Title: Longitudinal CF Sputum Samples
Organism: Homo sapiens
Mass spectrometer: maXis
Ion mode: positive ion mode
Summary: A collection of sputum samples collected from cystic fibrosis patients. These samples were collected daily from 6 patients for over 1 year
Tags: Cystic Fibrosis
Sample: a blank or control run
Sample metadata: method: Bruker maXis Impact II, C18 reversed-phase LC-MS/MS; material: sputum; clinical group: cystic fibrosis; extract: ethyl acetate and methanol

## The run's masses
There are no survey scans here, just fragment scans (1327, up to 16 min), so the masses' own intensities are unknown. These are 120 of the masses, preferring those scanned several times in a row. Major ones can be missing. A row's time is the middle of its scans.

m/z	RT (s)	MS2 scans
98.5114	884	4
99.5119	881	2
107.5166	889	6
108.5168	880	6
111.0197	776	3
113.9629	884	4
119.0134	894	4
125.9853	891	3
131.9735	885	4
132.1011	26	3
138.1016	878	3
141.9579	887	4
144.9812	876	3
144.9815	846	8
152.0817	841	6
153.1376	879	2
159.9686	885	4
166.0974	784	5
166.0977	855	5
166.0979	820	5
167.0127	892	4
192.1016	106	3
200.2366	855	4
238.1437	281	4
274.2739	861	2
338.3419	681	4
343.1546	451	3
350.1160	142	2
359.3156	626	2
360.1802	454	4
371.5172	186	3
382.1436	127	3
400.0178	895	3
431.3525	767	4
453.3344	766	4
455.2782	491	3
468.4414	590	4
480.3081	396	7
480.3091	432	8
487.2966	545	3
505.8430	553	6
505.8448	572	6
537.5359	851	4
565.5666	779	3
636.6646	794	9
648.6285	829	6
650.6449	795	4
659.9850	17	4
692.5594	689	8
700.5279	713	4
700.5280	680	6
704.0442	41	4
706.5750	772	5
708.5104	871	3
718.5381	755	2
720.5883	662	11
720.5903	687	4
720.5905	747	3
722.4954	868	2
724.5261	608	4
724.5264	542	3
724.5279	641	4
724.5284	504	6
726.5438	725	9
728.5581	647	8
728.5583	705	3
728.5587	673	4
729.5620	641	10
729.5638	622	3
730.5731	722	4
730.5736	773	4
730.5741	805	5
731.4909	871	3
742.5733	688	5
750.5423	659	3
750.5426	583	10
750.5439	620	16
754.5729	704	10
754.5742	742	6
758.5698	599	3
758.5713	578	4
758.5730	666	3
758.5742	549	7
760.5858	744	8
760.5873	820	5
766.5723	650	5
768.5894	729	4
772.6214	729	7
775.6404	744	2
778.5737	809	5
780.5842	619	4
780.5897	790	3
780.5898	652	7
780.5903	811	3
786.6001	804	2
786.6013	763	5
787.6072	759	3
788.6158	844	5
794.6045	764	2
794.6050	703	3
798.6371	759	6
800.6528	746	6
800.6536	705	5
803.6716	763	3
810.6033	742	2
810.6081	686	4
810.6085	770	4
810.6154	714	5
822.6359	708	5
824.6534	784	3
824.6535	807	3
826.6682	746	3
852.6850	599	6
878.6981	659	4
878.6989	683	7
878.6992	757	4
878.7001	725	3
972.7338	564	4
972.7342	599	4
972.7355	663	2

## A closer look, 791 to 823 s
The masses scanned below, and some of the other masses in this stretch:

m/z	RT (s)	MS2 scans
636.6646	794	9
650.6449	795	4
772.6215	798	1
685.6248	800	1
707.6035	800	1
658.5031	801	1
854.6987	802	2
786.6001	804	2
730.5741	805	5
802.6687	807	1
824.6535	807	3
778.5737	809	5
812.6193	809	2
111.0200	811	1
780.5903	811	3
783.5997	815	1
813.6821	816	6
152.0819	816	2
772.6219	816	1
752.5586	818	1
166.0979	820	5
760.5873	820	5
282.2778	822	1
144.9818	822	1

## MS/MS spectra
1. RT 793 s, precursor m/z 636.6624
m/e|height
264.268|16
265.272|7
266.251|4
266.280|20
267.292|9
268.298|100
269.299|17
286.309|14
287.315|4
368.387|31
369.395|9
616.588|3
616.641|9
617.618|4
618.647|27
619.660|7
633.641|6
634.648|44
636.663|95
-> Likely formula C42H85NO2 ([M+H]+, ion C42H86NO2+).
Peak formulas, by exact mass: 264.268 C18H34N+ | 268.298 C18H38N+ | 286.309 C18H40NO+ | 368.387 C24H50NO+ | 636.663 C42H86NO2+ precursor
Structure candidates for C42H85NO2 [M+H]+, most likely first: N-[(2S,3R)-3-hydroxyoctadecan-2-yl]tetracosanamide, CCCCCCCCCCCCCCCCCCCCCCCC(=O)NC(C)C(O)CCCCCCCCCCCCCCC (0.19) | N-(1-hydroxyoctadecan-2-yl)tetracosanamide, CCCCCCCCCCCCCCCCCCCCCCCC(=O)NC(CO)CCCCCCCCCCCCCCCC (0.07) | not listed (0.74)

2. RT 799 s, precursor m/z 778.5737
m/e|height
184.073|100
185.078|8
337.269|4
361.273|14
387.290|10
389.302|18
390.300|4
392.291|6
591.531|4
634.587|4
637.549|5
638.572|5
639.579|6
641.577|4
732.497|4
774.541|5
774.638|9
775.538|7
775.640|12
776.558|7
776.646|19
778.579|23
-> The ion is C45H81NO7P+. Likely class: Glycerophospholipids.
Peak formulas, by exact mass: 361.273 C23H37O3+ | 387.290 C25H39O3+ | 389.302 C25H41O3+ | 390.300 C24H40NO3+ | 778.579 C45H81NO7P+ precursor

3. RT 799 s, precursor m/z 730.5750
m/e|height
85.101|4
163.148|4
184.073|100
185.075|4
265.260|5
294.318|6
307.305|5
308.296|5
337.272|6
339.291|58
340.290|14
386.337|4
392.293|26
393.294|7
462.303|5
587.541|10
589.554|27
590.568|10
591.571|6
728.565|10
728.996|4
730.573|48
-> The ion is C41H81NO7P+. Likely class: Glycerophospholipids.
Peak formulas, by exact mass: 85.101 C6H13+ | 163.148 C12H19+ | 308.296 C20H38NO+ | 337.272 C21H37O3+ | 587.541 C39H71O3+ | 589.554 C39H73O3+ loss of C2H8NO4P | 591.571 C39H75O3+ loss of C2H6NO4P | 730.573 C41H81NO7P+ precursor

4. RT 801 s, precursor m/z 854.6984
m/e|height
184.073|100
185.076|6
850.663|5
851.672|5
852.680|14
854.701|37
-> Lipid: PC O-42:3 (C50H96NO7P, [M+H]+).

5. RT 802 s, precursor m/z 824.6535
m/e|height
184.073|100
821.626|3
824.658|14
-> ether phosphatidylcholine; PC O-40:4; C48H90NO7P; [M+H]+.

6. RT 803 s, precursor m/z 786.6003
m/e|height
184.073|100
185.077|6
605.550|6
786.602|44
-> phosphatidylcholine; PC 36:2; C44H84NO8P; [M+H]+.
Peak formulas, by exact mass: 605.550 C39H73O4+ loss of C5H12NO4P | 786.602 C44H85NO8P+ precursor

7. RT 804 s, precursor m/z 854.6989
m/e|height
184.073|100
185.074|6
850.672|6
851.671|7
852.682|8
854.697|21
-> Level 3: PC O-42:3 | C50H96NO7P | [M+H]+.

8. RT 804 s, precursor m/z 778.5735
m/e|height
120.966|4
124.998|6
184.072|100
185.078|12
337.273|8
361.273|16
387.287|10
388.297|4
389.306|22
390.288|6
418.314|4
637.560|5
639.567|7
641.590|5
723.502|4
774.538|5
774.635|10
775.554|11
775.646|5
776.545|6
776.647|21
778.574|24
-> Likely formula C45H80NO7P ([M+H]+, ion C45H81NO7P+). Likely class: Glycerophospholipids.
Peak formulas, by exact mass: 124.998 C2H6O4P+ | 337.273 C21H37O3+ | 361.273 C23H37O3+ | 387.287 C25H39O3+ | 639.567 C43H75O3+ loss of C2H6NO4P | 641.590 C43H77O3+ loss of C2H4NO4P | 778.574 C45H81NO7P+ precursor

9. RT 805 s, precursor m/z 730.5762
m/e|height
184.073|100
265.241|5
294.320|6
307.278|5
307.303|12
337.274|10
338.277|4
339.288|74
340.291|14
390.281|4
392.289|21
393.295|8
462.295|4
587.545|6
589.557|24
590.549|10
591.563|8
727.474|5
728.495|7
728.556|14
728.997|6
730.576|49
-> The ion is C41H81NO7P+. Likely class: Glycerophospholipids.
Peak formulas, by exact mass: 337.274 C21H37O3+ | 339.288 C21H39O3+ | 392.289 C20H43NO4P+ | 462.295 C23H45NO6P+ | 589.557 C39H73O3+ loss of C2H8NO4P | 590.549 C38H72NO3+ loss of C3H9O4P | 730.576 C41H81NO7P+ precursor

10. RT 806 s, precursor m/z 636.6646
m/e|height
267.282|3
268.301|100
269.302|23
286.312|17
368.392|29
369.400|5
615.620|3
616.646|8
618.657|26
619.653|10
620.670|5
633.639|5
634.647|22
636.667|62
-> Likely formula C42H85NO2 ([M+H]+, ion C42H86NO2+).
Peak formulas, by exact mass: 268.301 C18H38N+ | 286.312 C18H40NO+ | 618.657 C42H84NO+ loss of H2O | 636.667 C42H86NO2+ precursor
Structure candidates for C42H85NO2 [M+H]+, most likely first: N-[(2S,3R)-3-hydroxyoctadecan-2-yl]tetracosanamide, CCCCCCCCCCCCCCCCCCCCCCCC(=O)NC(C)C(O)CCCCCCCCCCCCCCC (0.45) | N-(1-hydroxyoctadecan-2-yl)tetracosanamide, CCCCCCCCCCCCCCCCCCCCCCCC(=O)NC(CO)CCCCCCCCCCCCCCCC (0.09) | not listed (0.46)

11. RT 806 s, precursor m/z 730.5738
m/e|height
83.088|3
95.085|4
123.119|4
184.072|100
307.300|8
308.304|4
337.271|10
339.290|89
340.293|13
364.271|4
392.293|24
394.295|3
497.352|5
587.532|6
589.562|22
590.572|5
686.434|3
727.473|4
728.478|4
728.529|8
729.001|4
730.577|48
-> The ion is C41H81NO7P+. Likely class: Glycerophospholipids.
Peak formulas, by exact mass: 307.300 C21H39O+ | 337.271 C21H37O3+ | 339.290 C21H39O3+ | 589.562 C36H78O3P+ loss of C5H3NO4 | 730.577 C41H81NO7P+ precursor

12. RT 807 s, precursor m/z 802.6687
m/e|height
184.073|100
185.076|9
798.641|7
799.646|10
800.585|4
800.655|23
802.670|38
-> Level 3: PC O-38:1 | C46H92NO7P | [M+H]+.

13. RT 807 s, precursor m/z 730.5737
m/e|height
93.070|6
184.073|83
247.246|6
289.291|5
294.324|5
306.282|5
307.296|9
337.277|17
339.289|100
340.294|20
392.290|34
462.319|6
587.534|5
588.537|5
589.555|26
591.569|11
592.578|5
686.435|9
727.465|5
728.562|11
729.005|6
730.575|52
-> The ion is C41H81NO7P+. Likely class: Glycerophospholipids.
Peak formulas, by exact mass: 93.070 C7H9+ | 307.296 C21H39O+ | 339.289 C21H39O3+ | 392.290 C20H43NO4P+ | 589.555 C39H73O3+ loss of C2H8NO4P | 591.569 C39H75O3+ loss of C2H6NO4P | 730.575 C41H81NO7P+ precursor

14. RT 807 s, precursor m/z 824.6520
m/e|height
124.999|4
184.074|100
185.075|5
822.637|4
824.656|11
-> The ion is C46H92NNaO7P+. Likely class: Glycerophospholipids. This ion alone may not settle the call.

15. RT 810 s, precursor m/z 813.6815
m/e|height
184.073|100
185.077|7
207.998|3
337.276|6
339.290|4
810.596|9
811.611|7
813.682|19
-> Fragments are those of a sphingomyelin. Mass fits SM 42:2;O2, C47H93N2O6P, as [M+H]+.

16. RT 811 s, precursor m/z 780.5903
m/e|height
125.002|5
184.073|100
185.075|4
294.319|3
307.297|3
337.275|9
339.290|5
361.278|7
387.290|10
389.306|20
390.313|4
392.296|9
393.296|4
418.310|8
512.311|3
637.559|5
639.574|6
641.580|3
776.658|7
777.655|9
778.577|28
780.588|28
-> Tentative composition C45H83NO7P+. Likely class: Glycerophospholipids.
Peak formulas, by exact mass: 339.290 C21H39O3+ | 387.290 C25H39O3+ | 637.559 C43H73O3+ | 639.574 C43H75O3+ loss of C2H8NO4P | 780.588 C45H83NO7P+ precursor

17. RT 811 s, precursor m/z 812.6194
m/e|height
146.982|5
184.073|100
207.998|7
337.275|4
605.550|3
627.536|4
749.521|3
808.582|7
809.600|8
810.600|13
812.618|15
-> Likely formula C46H86NO8P ([M+H]+, ion C46H87NO8P+). Likely class: Glycerophospholipids.
Peak formulas, by exact mass: 207.998 C5H7NO6P+ | 337.275 C21H37O3+ | 627.536 C41H71O4+ | 812.618 C46H87NO8P+ precursor

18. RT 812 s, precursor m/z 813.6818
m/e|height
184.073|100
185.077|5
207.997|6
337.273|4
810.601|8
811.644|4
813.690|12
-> Likely formula C47H93N2O6P ([M+H]+, ion C47H94N2O6P+). Likely class: Sphingolipids.

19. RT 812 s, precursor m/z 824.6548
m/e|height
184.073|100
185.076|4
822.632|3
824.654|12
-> Level 3: PC O-40:4 | C48H90NO7P | [M+H]+.

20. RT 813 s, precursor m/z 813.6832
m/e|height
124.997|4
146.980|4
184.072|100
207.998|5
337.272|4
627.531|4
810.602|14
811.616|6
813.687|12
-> Likely formula C47H93N2O6P ([M+H]+, ion C47H94N2O6P+). Likely class: Sphingolipids.

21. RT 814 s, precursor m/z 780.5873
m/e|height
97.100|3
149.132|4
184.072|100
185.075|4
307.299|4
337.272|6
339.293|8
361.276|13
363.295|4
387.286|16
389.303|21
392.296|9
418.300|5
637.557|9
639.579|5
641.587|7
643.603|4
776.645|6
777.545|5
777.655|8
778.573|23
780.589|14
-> Tentative composition C45H83NO7P+.
Peak formulas, by exact mass: 149.132 C11H17+ | 307.299 C21H39O+ | 337.272 C21H37O3+ | 387.286 C25H39O3+ | 389.303 C25H41O3+ | 392.296 C27H38NO+ | 639.579 C40H80O3P+ loss of C5H3NO4 | 641.587 C43H77O3+ loss of C2H6NO4P | 643.603 C43H79O3+ loss of C2H4NO4P | 780.589 C45H83NO7P+ precursor

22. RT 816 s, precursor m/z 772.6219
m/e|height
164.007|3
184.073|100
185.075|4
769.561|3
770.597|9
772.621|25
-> ether phosphatidylcholine; PC O-36:2; C44H86NO7P; [M+H]+.

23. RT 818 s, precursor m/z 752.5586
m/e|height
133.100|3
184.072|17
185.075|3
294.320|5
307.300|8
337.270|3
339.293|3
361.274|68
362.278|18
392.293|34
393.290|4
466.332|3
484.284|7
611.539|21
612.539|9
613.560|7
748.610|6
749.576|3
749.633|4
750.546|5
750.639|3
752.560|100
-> The ion is C43H79NO7P+. Likely class: Glycerophospholipids.
Peak formulas, by exact mass: 133.100 C10H13+ | 307.300 C21H39O+ | 337.270 C21H37O3+ | 361.274 C23H37O3+ | 466.332 C23H49NO6P+ | 484.284 C25H43NO6P+ | 611.539 C41H71O3+ loss of C2H8NO4P | 613.560 C41H73O3+ loss of C2H6NO4P | 752.560 C43H79NO7P+ precursor

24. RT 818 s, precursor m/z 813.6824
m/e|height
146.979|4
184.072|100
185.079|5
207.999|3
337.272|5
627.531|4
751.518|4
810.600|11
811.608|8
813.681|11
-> Likely formula C47H93N2O6P ([M+H]+, ion C47H94N2O6P+). Likely class: Sphingolipids.
Peak formulas, by exact mass: 337.272 C21H37O3+ | 813.681 C47H94N2O6P+ precursor

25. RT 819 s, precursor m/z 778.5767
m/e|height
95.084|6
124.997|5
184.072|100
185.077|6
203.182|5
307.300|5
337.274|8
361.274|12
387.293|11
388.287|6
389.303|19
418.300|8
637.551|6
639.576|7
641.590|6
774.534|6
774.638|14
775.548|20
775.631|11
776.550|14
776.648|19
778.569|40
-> The ion is C45H81NO7P+. Likely class: Glycerophospholipids.
Peak formulas, by exact mass: 95.084 C7H11+ | 307.300 C21H39O+ | 337.274 C21H37O3+ | 361.274 C23H37O3+ | 389.303 C25H41O3+ | 641.590 C43H77O3+ loss of C2H4NO4P | 778.569 C45H81NO7P+ precursor

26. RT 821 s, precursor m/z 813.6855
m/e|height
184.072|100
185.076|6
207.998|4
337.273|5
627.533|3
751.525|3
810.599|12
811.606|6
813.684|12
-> Likely formula C47H93N2O6P ([M+H]+, ion C47H94N2O6P+). Likely class: Sphingolipids.

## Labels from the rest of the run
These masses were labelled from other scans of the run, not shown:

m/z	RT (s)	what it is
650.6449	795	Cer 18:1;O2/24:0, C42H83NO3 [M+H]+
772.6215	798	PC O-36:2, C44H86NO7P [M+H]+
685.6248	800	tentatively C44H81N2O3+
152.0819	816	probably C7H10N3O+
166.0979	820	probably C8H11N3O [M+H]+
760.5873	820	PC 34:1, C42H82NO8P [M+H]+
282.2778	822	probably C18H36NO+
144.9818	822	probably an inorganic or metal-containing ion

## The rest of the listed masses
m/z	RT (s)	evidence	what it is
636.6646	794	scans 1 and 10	probably C42H85NO2 [M+H]+
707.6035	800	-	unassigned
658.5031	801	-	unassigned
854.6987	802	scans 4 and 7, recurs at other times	PC O-42:3, C50H96NO7P [M+H]+ (perhaps background, or a peak's tail)
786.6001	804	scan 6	PC 36:2, C44H84NO8P [M+H]+
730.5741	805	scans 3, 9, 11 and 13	C41H81NO7P+
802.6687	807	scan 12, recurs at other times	PC O-38:1, C46H92NO7P [M+H]+ (perhaps background, or a peak's tail)
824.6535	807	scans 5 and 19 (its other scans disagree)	PC O-40:4, C48H90NO7P [M+H]+
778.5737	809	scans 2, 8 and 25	probably C45H80NO7P [M+H]+
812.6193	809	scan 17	probably C46H86NO8P [M+H]+
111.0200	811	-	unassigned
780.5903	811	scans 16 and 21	tentatively C45H83NO7P+
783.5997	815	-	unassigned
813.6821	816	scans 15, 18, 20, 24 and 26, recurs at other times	SM 42:2;O2, C47H93N2O6P [M+H]+ (perhaps background, or a peak's tail)
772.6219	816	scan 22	PC O-36:2, C44H86NO7P [M+H]+
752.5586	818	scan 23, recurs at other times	C43H79NO7P+ (perhaps background, or a peak's tail)